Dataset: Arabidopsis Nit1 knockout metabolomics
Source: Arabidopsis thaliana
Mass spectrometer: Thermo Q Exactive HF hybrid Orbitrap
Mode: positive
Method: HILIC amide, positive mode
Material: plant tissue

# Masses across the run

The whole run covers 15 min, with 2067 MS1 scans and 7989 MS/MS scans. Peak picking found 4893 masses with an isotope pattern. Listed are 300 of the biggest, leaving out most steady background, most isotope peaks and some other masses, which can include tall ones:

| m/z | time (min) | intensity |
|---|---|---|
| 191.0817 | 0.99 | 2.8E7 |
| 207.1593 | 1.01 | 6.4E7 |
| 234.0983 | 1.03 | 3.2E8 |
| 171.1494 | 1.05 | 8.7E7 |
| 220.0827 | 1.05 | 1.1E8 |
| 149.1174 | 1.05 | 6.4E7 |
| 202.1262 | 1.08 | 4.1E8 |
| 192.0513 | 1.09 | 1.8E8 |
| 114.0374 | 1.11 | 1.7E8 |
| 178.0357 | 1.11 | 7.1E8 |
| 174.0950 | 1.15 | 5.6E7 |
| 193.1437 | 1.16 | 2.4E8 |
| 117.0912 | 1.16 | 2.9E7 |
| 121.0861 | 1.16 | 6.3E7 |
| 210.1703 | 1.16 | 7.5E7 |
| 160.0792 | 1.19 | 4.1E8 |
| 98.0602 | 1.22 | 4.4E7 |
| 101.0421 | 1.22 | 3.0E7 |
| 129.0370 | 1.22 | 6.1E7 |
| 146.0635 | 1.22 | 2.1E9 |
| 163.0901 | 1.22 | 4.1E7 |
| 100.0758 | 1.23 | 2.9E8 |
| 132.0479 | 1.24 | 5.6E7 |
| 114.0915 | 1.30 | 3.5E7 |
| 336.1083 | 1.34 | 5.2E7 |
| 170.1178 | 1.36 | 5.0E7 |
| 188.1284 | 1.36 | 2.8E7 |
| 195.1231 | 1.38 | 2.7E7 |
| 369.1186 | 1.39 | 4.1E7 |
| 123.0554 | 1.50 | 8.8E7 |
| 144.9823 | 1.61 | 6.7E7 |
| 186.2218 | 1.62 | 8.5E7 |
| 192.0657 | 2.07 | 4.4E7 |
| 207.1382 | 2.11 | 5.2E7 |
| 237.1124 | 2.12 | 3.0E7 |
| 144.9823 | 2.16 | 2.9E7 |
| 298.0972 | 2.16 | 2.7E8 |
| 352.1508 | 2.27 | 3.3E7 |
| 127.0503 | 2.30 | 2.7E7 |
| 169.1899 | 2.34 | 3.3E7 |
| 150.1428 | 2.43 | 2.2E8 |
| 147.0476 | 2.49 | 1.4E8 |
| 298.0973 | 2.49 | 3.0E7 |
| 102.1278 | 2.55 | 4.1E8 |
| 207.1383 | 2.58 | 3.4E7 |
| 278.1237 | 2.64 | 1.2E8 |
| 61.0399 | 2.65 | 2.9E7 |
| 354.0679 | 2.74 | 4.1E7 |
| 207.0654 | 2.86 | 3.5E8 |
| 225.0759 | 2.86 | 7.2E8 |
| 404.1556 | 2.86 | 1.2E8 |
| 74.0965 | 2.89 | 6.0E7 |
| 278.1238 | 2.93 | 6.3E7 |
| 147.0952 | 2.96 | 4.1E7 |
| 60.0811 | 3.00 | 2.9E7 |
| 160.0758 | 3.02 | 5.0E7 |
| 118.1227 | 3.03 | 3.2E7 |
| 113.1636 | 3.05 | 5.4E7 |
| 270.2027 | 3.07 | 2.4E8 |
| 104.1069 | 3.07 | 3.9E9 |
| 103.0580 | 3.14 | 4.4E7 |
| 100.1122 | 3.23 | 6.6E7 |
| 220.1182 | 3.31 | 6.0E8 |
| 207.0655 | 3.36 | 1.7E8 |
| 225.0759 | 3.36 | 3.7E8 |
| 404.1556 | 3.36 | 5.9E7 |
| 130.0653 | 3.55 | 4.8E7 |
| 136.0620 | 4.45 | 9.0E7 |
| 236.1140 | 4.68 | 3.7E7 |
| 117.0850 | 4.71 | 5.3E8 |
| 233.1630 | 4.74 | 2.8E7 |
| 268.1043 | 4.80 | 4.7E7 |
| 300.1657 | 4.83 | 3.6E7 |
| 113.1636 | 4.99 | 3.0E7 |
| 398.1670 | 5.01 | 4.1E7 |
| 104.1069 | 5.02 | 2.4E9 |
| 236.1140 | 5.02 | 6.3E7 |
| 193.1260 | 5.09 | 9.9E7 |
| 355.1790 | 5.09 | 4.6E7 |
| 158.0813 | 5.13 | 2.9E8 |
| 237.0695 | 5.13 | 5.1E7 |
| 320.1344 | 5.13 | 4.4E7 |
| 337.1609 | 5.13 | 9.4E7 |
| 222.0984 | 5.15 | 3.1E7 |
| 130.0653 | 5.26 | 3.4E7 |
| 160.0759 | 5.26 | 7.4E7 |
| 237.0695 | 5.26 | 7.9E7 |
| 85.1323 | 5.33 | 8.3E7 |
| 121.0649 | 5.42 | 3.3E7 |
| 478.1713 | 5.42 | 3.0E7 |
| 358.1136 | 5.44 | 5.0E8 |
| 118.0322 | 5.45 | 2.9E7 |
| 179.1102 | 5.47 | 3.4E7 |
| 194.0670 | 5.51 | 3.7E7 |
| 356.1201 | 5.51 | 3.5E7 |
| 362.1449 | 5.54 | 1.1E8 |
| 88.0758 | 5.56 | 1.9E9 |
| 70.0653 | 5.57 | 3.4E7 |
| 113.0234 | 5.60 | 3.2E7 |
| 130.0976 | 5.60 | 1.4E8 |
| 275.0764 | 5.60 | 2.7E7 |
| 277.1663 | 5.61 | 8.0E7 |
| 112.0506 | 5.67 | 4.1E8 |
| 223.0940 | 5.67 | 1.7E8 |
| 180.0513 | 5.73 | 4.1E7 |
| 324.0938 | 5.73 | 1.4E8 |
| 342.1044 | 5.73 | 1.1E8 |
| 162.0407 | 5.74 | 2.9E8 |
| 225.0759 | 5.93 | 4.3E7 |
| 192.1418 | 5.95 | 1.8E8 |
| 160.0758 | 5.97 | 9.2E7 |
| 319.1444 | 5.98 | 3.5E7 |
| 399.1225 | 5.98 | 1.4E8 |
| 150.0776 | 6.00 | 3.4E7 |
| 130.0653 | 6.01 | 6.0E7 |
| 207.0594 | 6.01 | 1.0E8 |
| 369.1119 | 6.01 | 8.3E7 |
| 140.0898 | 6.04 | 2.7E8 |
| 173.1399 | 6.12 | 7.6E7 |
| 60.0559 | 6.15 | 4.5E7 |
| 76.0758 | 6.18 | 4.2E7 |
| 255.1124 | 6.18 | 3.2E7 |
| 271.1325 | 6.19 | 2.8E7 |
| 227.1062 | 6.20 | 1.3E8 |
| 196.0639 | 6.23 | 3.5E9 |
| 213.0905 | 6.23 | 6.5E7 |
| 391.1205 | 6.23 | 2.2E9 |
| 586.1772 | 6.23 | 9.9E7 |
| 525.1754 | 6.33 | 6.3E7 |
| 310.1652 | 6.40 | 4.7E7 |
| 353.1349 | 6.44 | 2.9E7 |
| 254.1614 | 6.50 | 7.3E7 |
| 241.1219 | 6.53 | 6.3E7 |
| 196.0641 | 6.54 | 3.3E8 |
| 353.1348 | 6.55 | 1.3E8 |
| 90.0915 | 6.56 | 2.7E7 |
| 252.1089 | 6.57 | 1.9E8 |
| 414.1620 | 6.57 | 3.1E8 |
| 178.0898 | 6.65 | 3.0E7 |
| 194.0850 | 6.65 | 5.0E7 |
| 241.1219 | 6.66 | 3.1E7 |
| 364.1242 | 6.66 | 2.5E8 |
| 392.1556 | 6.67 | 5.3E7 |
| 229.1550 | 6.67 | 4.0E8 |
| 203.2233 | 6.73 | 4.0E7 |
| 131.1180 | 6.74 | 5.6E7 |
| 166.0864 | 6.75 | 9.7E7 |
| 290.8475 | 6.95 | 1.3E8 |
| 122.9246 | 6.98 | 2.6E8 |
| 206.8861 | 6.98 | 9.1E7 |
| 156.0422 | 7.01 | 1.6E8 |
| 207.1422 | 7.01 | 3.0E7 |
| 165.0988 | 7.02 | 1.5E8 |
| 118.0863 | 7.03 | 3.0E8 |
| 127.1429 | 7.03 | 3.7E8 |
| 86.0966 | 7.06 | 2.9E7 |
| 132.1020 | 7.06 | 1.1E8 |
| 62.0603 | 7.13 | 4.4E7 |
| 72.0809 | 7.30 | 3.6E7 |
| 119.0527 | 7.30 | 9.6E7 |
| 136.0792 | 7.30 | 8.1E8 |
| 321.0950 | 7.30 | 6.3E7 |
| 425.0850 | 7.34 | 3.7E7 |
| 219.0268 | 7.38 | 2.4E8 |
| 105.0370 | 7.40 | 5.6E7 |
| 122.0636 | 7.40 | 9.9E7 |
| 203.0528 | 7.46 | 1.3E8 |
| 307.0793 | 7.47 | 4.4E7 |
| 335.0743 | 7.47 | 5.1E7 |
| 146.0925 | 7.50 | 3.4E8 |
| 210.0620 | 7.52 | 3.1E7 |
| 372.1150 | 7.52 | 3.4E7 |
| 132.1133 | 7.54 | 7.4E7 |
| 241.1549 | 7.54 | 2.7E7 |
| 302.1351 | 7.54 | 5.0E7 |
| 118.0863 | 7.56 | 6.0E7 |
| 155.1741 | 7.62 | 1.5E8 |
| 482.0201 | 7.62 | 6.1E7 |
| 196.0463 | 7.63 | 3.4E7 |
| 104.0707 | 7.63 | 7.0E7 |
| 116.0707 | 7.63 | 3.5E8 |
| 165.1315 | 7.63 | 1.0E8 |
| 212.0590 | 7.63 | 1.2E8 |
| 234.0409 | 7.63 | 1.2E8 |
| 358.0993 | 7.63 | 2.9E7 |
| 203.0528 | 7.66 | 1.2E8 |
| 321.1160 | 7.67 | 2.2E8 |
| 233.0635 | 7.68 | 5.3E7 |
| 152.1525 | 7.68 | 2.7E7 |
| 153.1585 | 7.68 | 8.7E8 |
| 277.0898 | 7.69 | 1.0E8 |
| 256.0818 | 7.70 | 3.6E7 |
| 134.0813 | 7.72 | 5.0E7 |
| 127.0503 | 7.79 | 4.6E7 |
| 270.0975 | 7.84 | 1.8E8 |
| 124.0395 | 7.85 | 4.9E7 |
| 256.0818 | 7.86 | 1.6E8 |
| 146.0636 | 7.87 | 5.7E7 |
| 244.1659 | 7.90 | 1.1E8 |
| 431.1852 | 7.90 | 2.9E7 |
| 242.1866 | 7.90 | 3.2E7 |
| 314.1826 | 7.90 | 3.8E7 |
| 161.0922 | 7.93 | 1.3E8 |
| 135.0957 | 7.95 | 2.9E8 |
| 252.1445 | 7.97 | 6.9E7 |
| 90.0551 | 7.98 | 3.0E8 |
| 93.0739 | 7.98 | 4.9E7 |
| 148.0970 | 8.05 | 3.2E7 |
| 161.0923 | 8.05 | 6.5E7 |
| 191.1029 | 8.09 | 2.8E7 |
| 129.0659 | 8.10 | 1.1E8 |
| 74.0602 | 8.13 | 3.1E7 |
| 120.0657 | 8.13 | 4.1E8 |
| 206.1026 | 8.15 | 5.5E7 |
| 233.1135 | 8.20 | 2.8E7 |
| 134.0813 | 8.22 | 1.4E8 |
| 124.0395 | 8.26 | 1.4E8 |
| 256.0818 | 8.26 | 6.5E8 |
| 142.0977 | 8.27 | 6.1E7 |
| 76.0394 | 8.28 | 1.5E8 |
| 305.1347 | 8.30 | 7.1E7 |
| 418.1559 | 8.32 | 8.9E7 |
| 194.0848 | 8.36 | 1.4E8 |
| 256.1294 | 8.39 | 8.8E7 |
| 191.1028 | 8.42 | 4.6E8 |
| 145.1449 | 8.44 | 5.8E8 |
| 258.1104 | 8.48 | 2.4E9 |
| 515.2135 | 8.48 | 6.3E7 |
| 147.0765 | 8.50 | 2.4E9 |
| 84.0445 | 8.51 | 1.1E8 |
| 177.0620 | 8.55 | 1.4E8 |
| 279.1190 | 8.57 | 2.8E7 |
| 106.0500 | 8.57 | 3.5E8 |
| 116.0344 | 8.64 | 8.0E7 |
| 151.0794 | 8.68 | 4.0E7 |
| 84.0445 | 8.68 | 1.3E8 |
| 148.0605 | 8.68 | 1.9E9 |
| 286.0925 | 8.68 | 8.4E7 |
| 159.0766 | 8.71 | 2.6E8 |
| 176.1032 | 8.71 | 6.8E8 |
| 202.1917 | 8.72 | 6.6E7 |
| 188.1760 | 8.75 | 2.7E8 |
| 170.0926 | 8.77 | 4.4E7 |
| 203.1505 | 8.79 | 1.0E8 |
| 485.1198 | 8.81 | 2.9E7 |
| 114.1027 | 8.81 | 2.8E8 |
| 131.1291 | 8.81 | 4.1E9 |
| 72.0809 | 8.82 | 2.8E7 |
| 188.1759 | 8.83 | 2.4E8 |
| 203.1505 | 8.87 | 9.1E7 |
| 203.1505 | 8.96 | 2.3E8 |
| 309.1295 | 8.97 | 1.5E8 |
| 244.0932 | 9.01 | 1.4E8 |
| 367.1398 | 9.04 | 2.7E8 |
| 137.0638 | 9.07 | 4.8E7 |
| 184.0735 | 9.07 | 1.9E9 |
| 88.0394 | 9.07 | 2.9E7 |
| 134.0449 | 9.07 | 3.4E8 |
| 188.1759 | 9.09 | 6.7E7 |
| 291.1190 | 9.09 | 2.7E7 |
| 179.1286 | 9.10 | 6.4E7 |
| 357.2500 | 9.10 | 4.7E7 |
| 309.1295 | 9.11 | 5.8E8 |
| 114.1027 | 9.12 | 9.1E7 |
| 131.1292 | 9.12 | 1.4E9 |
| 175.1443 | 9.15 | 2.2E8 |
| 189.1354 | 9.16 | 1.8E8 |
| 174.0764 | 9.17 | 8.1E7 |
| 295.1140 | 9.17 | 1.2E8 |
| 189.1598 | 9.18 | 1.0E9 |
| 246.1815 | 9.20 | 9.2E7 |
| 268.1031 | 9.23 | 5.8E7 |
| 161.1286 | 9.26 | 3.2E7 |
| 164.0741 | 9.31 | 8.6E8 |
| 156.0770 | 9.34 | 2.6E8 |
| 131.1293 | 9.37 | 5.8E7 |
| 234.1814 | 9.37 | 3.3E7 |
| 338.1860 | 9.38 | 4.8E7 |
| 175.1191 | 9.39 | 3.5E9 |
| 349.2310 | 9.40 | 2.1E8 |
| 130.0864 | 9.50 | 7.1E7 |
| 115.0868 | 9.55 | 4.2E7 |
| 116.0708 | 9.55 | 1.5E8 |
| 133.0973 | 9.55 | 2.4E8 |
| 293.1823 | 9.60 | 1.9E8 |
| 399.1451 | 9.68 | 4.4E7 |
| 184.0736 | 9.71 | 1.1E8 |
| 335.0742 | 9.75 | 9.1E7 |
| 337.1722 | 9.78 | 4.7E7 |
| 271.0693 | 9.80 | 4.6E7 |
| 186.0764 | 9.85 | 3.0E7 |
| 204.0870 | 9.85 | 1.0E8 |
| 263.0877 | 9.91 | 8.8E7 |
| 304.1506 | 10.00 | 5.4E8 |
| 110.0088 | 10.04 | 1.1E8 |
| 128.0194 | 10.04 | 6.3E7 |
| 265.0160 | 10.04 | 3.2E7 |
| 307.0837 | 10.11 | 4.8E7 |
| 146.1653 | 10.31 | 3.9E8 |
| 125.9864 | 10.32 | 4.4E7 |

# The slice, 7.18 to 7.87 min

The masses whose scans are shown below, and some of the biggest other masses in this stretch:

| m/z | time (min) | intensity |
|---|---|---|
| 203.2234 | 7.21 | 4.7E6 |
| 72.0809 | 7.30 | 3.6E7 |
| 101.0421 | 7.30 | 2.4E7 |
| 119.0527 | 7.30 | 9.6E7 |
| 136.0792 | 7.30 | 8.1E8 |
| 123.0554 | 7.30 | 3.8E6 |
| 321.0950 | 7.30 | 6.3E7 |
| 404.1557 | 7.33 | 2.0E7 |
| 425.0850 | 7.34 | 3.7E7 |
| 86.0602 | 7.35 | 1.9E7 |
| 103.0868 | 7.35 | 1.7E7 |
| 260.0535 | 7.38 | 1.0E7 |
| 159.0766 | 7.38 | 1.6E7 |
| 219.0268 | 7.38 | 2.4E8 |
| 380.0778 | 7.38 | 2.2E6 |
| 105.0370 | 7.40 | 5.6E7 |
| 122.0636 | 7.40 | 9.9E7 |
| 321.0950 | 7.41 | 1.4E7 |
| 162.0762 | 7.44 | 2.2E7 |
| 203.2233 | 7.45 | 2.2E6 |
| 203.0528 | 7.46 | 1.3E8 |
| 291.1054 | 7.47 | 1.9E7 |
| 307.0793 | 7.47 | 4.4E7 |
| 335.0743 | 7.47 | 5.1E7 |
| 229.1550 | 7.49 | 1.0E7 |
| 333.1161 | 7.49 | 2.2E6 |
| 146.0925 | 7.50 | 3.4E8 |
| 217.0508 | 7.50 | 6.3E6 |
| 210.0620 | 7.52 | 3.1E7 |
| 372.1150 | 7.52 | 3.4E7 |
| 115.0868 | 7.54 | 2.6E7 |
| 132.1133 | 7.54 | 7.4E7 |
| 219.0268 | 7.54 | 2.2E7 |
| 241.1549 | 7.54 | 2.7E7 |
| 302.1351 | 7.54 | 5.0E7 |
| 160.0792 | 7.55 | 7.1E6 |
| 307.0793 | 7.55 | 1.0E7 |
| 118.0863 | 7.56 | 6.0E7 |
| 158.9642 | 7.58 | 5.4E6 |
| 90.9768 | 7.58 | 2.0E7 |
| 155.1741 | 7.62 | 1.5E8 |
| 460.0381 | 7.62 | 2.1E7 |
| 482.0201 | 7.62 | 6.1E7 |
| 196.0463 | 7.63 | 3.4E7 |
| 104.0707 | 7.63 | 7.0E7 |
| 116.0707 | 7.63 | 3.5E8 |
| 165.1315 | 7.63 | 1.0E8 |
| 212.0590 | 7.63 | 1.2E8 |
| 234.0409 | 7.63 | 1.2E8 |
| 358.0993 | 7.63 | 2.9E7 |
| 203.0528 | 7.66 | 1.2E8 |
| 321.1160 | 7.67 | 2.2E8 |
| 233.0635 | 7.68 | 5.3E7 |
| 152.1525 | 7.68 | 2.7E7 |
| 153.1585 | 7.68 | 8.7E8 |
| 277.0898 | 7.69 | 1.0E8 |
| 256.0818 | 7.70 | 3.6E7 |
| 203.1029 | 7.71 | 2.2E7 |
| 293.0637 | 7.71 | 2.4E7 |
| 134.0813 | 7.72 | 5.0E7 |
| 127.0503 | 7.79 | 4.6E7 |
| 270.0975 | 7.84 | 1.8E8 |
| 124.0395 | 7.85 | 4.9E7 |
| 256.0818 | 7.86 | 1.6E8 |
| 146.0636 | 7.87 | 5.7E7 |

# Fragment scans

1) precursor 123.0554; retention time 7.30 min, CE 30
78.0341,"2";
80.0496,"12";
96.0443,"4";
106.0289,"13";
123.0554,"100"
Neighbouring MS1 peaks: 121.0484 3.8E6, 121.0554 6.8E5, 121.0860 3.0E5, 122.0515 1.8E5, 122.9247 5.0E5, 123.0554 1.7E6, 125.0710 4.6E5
[M+H]+ of C6H6N2O; probably Nicotinamide, NC(=O)c1cccnc1 or a near isomer. (p = 0.70). Likely class: Pyridines and derivatives.
Fragment ions:
- 123.0554 precursor
- 106.0289 C6H4NO+ loss of NH3
- 96.0443 C5H6NO+ loss of HCN
- 80.0496 C5H6N+ loss of HNCO
- 78.0341 C5H4N+ loss of CH3NO
Possible structures for C6H6N2O [M+H]+ (probability):
- Nicotinamide, NC(=O)c1cccnc1, p=43%
- other, p=57%

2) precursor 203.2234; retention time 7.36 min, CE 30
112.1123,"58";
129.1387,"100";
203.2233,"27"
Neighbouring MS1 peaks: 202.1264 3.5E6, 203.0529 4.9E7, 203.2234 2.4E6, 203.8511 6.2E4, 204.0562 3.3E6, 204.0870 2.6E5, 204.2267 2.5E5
Likely Spermine, NCCCNCCCCNCCCN (C10H26N4, [M+H]+). (p = 0.80) Likely class: Organonitrogen compounds. The spectrum may be mixed.
Fragment ions:
- 203.2233 precursor
- 129.1387 C7H17N2+ loss of C3H10N2
Possible structures for C10H26N4 [M+H]+ (probability):
- Spermine, NCCCNCCCCNCCCN, p=80%
- other, p=20%

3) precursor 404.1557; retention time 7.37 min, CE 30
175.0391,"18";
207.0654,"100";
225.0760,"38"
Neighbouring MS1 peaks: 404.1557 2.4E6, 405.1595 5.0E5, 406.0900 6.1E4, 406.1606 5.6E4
[M+NH4]+ of C17H22O10; a weak lead is Sinapic acid O-glucoside, COc1cc(C=CC(=O)O)cc(OC)c1OC1OC(CO)C(O)C(O)C1O or something close to it. (p = 0.52). Likely class: Organooxygen compounds.
Fragment ions:
- 225.0760 C11H13O5+
- 207.0654 C11H11O4+
- 175.0391 C10H7O3+
Possible structures for C17H22O10 [M+NH4]+ (probability):
- Sinapic acid O-glucoside, COc1cc(C=CC(=O)O)cc(OC)c1OC1OC(CO)C(O)C(O)C1O, p=26%
- Sinapoylhexoside, COc1cc(C=CC(=O)OC2OC(CO)C(O)C(O)C2O)cc(OC)c1O, p=26%
- other, p=48%

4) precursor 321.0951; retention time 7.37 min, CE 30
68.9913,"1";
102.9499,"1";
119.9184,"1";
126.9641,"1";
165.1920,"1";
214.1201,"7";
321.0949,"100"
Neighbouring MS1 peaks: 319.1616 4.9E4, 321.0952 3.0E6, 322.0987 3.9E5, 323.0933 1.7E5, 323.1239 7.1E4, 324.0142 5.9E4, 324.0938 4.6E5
Likely formula C11H22O8 ([M+K]+, ion C11H22KO8+). This ion alone may not settle the call. (p = 0.73)

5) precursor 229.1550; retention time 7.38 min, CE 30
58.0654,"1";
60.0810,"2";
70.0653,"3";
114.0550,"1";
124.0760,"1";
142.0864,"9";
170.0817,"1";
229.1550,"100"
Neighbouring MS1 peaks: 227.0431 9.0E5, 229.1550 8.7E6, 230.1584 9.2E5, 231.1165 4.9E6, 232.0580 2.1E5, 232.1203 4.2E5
Likely Tmap, CC(C(=O)N1CCCC1C(=O)[O-])[N+](C)(C)C (C11H21N2O3, [M]+). (p = 0.71). Likely class: Carboxylic acids and derivatives.
Fragment ions:
- 229.1550 precursor
- 170.0817 C8H12NO3+ loss of C3H9N
- 142.0864 C7H12NO2+ loss of C4H9NO
- 124.0760 C7H10NO+
- 114.0550 C5H8NO2+
- 70.0653 C4H8N+ pyrrolinium (proline/pyrrolidine immonium)
- 60.0810 C3H10N+ protonated trimethylamine
- 58.0654 C3H8N+
Possible structures for C11H20N2O3 [M]+ (probability):
- Tmap, CC(C(=O)N1CCCC1C(=O)[O-])[N+](C)(C)C, p=71%
- other, p=29%

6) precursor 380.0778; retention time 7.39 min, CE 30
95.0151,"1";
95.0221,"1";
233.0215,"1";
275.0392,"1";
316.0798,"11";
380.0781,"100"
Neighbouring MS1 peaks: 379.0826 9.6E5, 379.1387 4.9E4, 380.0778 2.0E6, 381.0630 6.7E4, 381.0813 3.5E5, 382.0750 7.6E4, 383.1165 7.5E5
Ranked ion formulas (unconfirmed): C15H19NNaO7S+ 0.20.

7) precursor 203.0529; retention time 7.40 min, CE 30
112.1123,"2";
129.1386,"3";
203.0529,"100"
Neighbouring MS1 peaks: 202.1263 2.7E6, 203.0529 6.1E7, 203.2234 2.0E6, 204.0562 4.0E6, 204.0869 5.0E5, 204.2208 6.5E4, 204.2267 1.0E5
Tentative composition C6H12NaO6+. A better scan would help confirm this.

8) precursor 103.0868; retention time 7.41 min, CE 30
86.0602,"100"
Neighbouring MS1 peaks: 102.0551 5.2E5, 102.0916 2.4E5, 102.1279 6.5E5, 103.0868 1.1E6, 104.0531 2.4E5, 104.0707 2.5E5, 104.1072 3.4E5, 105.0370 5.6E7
Likely formula C4H10N2O ([M+H]+, ion C4H11N2O+). (p = 0.84).
Fragment ions:
- 86.0602 C4H8NO+ loss of NH3

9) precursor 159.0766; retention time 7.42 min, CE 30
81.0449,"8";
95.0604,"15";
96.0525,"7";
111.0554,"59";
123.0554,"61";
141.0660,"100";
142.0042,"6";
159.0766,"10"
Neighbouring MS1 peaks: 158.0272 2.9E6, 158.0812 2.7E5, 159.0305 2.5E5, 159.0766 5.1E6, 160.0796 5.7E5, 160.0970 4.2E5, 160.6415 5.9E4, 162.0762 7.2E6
Likely 1-(1H-imidazol-4-yl)propane-1,2,3-triol, OCC(O)C(O)c1c[nH]cn1 (C6H10N2O3, [M+H]+). (p = 0.75). Likely class: Azoles.
Fragment ions:
- 159.0766 precursor
- 141.0660 C6H9N2O2+ loss of H2O
- 123.0554 C6H7N2O+ loss of 2 H2O
- 111.0554 C5H7N2O+ loss of CH4O2
- 95.0604 C5H7N2+ loss of CH2O2 + H2O
- 81.0449 C4H5N2+ loss of C2H6O3
Possible structures for C6H10N2O3 [M+H]+ (probability):
- 1-(1H-imidazol-4-yl)propane-1,2,3-triol, OCC(O)C(O)c1c[nH]cn1, p=75%
- other, p=25%

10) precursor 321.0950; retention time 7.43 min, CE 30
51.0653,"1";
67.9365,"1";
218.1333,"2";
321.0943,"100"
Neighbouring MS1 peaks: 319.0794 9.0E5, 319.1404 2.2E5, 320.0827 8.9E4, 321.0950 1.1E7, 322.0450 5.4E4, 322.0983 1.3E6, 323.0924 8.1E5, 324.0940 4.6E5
Tentative composition C11H22KO8+. This ion alone may not settle the call.

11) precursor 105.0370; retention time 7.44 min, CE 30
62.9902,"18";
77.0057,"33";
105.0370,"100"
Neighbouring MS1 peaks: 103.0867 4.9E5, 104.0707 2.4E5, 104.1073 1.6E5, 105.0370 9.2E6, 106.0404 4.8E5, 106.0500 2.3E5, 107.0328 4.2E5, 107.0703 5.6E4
Likely formula C4H8OS ([M+H]+, ion C4H9OS+). (p = 0.89).
Fragment ions:
- 105.0370 precursor
- 77.0057 C2H5OS+ loss of C2H4
- 62.9902 CH3OS+ loss of C3H6
Possible structures for C4H8OS [M+H]+ (probability):
- tetrahydrothiophene 1-oxide, O=S1CCCC1, p=38%
- other, p=62%

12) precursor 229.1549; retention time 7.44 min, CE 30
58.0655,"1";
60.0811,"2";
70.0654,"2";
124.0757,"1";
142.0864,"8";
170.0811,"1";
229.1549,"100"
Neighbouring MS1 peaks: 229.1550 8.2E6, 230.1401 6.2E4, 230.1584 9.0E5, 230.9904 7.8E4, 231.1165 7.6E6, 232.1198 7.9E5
Likely Tmap, CC(C(=O)N1CCCC1C(=O)[O-])[N+](C)(C)C (C11H21N2O3, [M]+). (p = 0.71). Likely class: Carboxylic acids and derivatives.
Fragment ions:
- 229.1549 precursor
- 170.0811 C8H12NO3+ loss of C3H9N
- 142.0864 C7H12NO2+ loss of C4H9NO
- 124.0757 C7H10NO+
- 70.0654 C4H8N+ pyrrolinium (proline/pyrrolidine immonium)
- 60.0811 C3H10N+ protonated trimethylamine
- 58.0655 C3H8N+
Possible structures for C11H20N2O3 [M]+ (probability):
- Tmap, CC(C(=O)N1CCCC1C(=O)[O-])[N+](C)(C)C, p=71%
- other, p=29%

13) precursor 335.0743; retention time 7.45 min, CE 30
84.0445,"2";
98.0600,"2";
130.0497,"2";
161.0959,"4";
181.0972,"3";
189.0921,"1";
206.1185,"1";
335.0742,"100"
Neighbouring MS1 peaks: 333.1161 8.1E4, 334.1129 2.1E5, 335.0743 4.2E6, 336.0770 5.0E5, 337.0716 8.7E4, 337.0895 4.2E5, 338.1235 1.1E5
Tentative composition C11H20KO9+. This ion alone may not settle the call.

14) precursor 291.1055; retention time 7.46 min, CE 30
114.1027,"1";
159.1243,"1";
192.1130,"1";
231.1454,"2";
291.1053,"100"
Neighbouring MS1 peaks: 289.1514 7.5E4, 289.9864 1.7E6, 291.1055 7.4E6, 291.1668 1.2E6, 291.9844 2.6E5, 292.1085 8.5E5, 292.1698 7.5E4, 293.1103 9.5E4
Composition C10H20NaO8+; not identified further. This ion alone may not settle the call.

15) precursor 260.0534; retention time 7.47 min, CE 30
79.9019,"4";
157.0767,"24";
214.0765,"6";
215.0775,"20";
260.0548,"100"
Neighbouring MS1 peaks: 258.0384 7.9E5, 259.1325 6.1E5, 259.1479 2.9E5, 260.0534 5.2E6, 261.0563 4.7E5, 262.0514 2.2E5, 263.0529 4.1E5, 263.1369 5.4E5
Tentative composition C6H15NO8P+. A better scan would help confirm this.

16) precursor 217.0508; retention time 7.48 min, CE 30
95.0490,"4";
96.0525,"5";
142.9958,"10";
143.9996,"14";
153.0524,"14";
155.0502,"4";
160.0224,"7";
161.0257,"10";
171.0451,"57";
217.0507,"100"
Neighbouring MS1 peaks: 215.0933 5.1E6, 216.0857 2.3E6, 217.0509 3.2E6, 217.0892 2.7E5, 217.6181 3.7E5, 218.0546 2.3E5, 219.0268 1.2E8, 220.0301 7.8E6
Tentative composition C7H14NaO4S+. (p = 0.57).
Fragment ions:
- 217.0507 precursor
- 171.0451 C6H12NaO2S+ loss of CH2O2
- 155.0502 C6H12NaOS+ loss of CH2O3
- 153.0524 C6H10NaO3+ loss of CH4OS
- 95.0490 C6H7O+

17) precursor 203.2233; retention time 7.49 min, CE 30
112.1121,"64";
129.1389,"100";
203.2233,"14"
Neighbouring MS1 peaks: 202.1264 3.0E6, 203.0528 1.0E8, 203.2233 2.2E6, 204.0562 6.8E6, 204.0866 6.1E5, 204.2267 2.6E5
Likely Spermine, NCCCNCCCCNCCCN (C10H26N4, [M+H]+). (p = 0.80) Likely class: Organonitrogen compounds. The spectrum may be mixed.
Fragment ions:
- 203.2233 precursor
- 129.1389 C7H17N2+ loss of C3H10N2
Possible structures for C10H26N4 [M+H]+ (probability):
- Spermine, NCCCNCCCCNCCCN, p=80%
- other, p=20%

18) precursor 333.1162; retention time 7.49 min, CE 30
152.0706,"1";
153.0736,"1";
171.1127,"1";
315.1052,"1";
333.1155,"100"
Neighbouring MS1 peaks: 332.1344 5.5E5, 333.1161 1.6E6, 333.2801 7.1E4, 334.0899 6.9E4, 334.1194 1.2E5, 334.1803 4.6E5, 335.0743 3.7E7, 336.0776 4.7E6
Tentative composition C12H22NaO9+. A better scan would help confirm this.

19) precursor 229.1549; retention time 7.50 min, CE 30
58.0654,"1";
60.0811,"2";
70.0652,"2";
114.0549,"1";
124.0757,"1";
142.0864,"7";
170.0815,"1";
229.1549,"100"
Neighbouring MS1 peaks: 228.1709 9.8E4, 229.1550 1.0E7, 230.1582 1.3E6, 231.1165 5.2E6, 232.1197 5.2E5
Likely Tmap, CC(C(=O)N1CCCC1C(=O)[O-])[N+](C)(C)C (C11H21N2O3, [M]+). (p = 0.71). Likely class: Carboxylic acids and derivatives.
Fragment ions:
- 229.1549 precursor
- 170.0815 C8H12NO3+ loss of C3H9N
- 142.0864 C7H12NO2+ loss of C4H9NO
- 124.0757 C7H10NO+
- 114.0549 C5H8NO2+
- 70.0652 C4H8N+ pyrrolinium (proline/pyrrolidine immonium)
- 60.0811 C3H10N+ protonated trimethylamine
- 58.0654 C3H8N+
Possible structures for C11H20N2O3 [M]+ (probability):
- Tmap, CC(C(=O)N1CCCC1C(=O)[O-])[N+](C)(C)C, p=71%
- other, p=29%

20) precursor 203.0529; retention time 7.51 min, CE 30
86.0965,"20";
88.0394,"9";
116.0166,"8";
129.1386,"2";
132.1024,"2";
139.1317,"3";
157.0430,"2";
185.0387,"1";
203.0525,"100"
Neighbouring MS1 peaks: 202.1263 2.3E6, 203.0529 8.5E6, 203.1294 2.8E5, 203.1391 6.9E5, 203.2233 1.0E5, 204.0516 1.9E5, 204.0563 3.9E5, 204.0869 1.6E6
No confident match or formula.

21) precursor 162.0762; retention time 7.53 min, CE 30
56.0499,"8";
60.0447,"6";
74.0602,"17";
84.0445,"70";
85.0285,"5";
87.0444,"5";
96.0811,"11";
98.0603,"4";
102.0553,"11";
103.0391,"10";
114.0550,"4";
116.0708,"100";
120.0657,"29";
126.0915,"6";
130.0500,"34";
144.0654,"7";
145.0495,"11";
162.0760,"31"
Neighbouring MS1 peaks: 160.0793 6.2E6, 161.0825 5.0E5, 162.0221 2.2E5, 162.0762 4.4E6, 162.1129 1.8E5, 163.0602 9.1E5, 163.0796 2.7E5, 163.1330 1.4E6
Likely Glutamic acid gamma methyl ester, COC(=O)CCC(N)C(=O)O (C6H11NO4, [M+H]+). (p = 0.82). Likely class: Carboxylic acids and derivatives.
Fragment ions:
- 162.0760 precursor
- 145.0495 C6H9O4+ loss of NH3
- 144.0654 C6H10NO3+ loss of H2O
- 130.0500 C5H8NO3+ loss of CH4O
- 120.0657 C4H10NO3+ loss of C2H2O
- 116.0708 C5H10NO2+ loss of CH2O2
- 114.0550 C5H8NO2+ loss of CH4O2
- 103.0391 C4H7O3+ loss of C2H5NO
- 102.0553 C4H8NO2+ loss of C2H4O2
- 98.0603 C5H8NO+ loss of CH2O2 + H2O
- 87.0444 C4H7O2+ loss of C2H5NO2
- 85.0285 C4H5O2+ loss of C2H7NO2
- 84.0445 C4H6NO+ loss of C2H6O3
- 74.0602 C3H8NO+ loss of C3H4O3
- 60.0447 C2H6NO+
- 56.0499 C3H6N+
Possible structures for C6H11NO4 [M+H]+ (probability):
- Glutamic acid gamma methyl ester, COC(=O)CCC(N)C(=O)O, p=82%
- other, p=18%

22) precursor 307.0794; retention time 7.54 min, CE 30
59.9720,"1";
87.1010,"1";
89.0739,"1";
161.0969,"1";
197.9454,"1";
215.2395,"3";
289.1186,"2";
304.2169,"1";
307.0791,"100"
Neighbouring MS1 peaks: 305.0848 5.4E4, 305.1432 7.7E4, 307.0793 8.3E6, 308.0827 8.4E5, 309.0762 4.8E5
Tentative composition C10H20KO8+. This ion alone may not settle the call.

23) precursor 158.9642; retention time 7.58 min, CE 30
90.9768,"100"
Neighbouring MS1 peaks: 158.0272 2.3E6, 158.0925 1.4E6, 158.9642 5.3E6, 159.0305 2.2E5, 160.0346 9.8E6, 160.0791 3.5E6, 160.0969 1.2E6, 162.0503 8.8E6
Likely salt cluster ion. (p = 0.65)

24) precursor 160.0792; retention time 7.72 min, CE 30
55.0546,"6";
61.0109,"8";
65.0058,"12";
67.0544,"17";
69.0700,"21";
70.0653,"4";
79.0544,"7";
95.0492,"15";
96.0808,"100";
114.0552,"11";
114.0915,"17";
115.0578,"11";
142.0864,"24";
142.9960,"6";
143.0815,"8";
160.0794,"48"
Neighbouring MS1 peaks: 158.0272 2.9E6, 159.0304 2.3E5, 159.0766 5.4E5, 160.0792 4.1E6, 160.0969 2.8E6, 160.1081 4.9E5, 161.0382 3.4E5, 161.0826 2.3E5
Likely formula C7H13NOS ([M+H]+, ion C7H14NOS+). (p = 0.87).
Fragment ions:
- 160.0794 precursor
- 115.0578 C6H11S+ loss of CH3NO
- 114.0915 C6H12NO+ loss of CH2S
- 96.0808 C6H10N+ loss of CH4OS
- 95.0492 C6H7O+
- 79.0544 C6H7+
- 70.0653 C4H8N+ loss of C3H6OS
- 69.0700 C5H9+ loss of C2H5NOS
- 67.0544 C5H7+ loss of C2H7NOS
- 65.0058 CH5OS+ loss of C6H9N
- 61.0109 C2H5S+ loss of C5H9NO
- 55.0546 C4H7+
Possible structures for C7H13NOS [M+H]+ (probability):
- 6-methylsulfinylhexanenitrile, C[S+]([O-])CCCCCC#N, p=40%
- 6-(methylthio)hexanenitrile oxide, CSCCCCCC#[N+][O-], p=9%
- other, p=51%

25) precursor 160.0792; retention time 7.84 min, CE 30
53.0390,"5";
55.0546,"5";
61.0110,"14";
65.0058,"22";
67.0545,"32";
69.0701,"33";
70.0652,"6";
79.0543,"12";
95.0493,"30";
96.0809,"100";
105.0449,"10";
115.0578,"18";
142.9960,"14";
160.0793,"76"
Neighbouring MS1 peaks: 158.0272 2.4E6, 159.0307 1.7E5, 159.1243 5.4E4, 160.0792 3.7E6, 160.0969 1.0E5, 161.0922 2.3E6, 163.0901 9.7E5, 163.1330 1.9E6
Tentatively 6-methylsulfinylhexanenitrile, C[S+]([O-])CCCCCC#N (C7H13NOS, [M+H]+). (p = 0.51).
Fragment ions:
- 160.0793 precursor
- 115.0578 C6H11S+ loss of CH3NO
- 96.0809 C6H10N+ loss of CH4OS
- 95.0493 C6H7O+
- 79.0543 C6H7+
- 70.0652 C4H8N+ loss of C3H6OS
- 69.0701 C5H9+ loss of C2H5NOS
- 67.0545 C5H7+ loss of C2H7NOS
- 65.0058 CH5OS+ loss of C6H9N
- 61.0110 C2H5S+ loss of C5H9NO
- 55.0546 C4H7+
- 53.0390 C4H5+
Possible structures for C7H13NOS [M+H]+ (probability):
- 6-methylsulfinylhexanenitrile, C[S+]([O-])CCCCCC#N, p=51%
- 6-(methylthio)hexanenitrile oxide, CSCCCCCC#[N+][O-], p=7%
- other, p=42%

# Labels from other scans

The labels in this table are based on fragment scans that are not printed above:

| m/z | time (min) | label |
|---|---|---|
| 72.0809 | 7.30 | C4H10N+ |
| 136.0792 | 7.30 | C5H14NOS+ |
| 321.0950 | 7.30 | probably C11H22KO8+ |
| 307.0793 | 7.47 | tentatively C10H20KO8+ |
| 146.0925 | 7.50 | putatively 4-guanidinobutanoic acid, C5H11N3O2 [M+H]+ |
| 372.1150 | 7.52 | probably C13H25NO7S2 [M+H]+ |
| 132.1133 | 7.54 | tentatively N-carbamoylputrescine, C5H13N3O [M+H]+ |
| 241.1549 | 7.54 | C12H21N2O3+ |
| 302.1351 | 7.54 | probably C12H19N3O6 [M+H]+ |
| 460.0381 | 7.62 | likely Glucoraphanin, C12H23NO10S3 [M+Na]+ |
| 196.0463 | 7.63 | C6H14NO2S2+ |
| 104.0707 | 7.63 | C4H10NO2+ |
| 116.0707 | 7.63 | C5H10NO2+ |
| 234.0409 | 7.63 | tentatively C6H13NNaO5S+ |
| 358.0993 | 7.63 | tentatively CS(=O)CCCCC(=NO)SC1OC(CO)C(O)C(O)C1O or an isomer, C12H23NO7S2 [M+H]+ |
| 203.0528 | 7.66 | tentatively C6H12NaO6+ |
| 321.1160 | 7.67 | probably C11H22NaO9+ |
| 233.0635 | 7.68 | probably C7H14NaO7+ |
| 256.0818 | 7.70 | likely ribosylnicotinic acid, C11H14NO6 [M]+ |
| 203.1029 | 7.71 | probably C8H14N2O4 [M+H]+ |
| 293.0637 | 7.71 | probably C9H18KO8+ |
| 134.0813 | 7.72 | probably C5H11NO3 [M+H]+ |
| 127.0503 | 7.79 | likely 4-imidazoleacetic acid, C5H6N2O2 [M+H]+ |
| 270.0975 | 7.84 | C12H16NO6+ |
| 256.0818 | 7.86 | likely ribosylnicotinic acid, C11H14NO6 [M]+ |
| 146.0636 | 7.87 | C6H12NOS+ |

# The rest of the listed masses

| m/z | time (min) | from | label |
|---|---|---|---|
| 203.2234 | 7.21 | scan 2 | likely Spermine, C10H26N4 [M+H]+ (the spectrum may be mixed) |
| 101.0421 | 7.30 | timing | probably [M+H-H2O]+ of the molecule that gives 136.0792 (C5H10OS) |
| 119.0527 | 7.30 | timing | probably [M+H]+ of the molecule that gives 136.0792 (C5H10OS) |
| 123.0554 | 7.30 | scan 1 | likely Nicotinamide or an isomer, C6H6N2O [M+H]+ |
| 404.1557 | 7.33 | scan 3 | tentatively Sinapic acid O-glucoside or an isomer, C17H22O10 [M+NH4]+ |
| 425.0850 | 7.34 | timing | probably [M+K]+ of the molecule that gives 404.1557 (tentatively Sinapic acid O-glucoside or an isomer) |
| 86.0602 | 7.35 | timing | probably [M+H-NH3]+ of the molecule that gives 103.0868 (C4H10N2O) |
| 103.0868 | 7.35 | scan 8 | probably C4H10N2O [M+H]+ |
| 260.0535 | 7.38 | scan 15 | tentatively C6H15NO8P+ |
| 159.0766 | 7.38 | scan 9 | likely 1-(1H-imidazol-4-yl)propane-1,2,3-triol, C6H10N2O3 [M+H]+ |
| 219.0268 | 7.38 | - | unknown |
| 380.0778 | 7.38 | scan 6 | unknown |
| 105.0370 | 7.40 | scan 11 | probably C4H8OS [M+H]+ |
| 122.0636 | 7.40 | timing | probably [M+NH4]+ of the molecule that gives 105.0370 (C4H8OS) |
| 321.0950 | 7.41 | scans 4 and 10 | probably C11H22O8 [M+K]+ |
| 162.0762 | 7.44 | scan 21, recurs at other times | likely Glutamic acid gamma methyl ester, C6H11NO4 [M+H]+ (perhaps background, or a peak's tail) |
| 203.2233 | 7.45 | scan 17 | likely Spermine, C10H26N4 [M+H]+ (the spectrum may be mixed) |
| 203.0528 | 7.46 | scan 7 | tentatively C6H12NaO6+ |
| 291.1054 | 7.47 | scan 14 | probably C10H20NaO8+ |
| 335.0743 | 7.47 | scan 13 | tentatively C11H20KO9+ |
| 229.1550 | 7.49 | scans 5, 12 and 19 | likely Tmap, C11H21N2O3 [M]+ |
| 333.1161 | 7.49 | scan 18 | tentatively C12H22NaO9+ |
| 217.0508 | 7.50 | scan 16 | tentatively C7H14NaO4S+ |
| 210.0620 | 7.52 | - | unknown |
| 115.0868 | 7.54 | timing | probably [M+H-NH3]+ of the molecule that gives 132.1133 (tentatively N-carbamoylputrescine) |
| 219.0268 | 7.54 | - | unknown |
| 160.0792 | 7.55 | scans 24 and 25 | tentatively 6-methylsulfinylhexanenitrile, C7H13NOS [M+H]+ |
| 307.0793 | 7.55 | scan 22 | tentatively C10H20KO8+ |
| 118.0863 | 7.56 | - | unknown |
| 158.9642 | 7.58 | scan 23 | probably a salt cluster ion |
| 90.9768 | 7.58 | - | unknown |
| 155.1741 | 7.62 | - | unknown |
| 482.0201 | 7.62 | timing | probably [M+2Na-H]+ of the molecule that gives 460.0381 (likely Glucoraphanin) |
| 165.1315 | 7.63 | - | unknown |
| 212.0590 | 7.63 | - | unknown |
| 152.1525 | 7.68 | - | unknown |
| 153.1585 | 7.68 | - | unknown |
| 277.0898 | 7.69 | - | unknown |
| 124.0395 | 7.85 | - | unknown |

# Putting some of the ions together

- At 7.30 min, 3 masses probably come from one molecule, C5H10OS: 136.0792 [M+NH4]+, 119.0527 [M+H]+ and 101.0421 [M+H-H2O]+.
- At 7.33 min, 2 masses probably come from one molecule, tentatively Sinapic acid O-glucoside or an isomer (C17H22O10): 404.1557 [M+NH4]+ and 425.0850 [M+K]+.
- At 7.35 min, 2 masses probably come from one molecule, C4H10N2O: 103.0868 [M+H]+ and 86.0602 [M+H-NH3]+.
- At 7.40 min, 2 masses probably come from one molecule, C4H8OS: 105.0370 [M+H]+ and 122.0636 [M+NH4]+.
- At 7.54 min, 2 masses probably come from one molecule, tentatively N-carbamoylputrescine (C5H13N3O): 132.1133 [M+H]+ and 115.0868 [M+H-NH3]+.
- At 7.62 min, 2 masses probably come from one molecule, likely Glucoraphanin (C12H23NO10S3): 460.0381 [M+Na]+ and 482.0201 [M+2Na-H]+.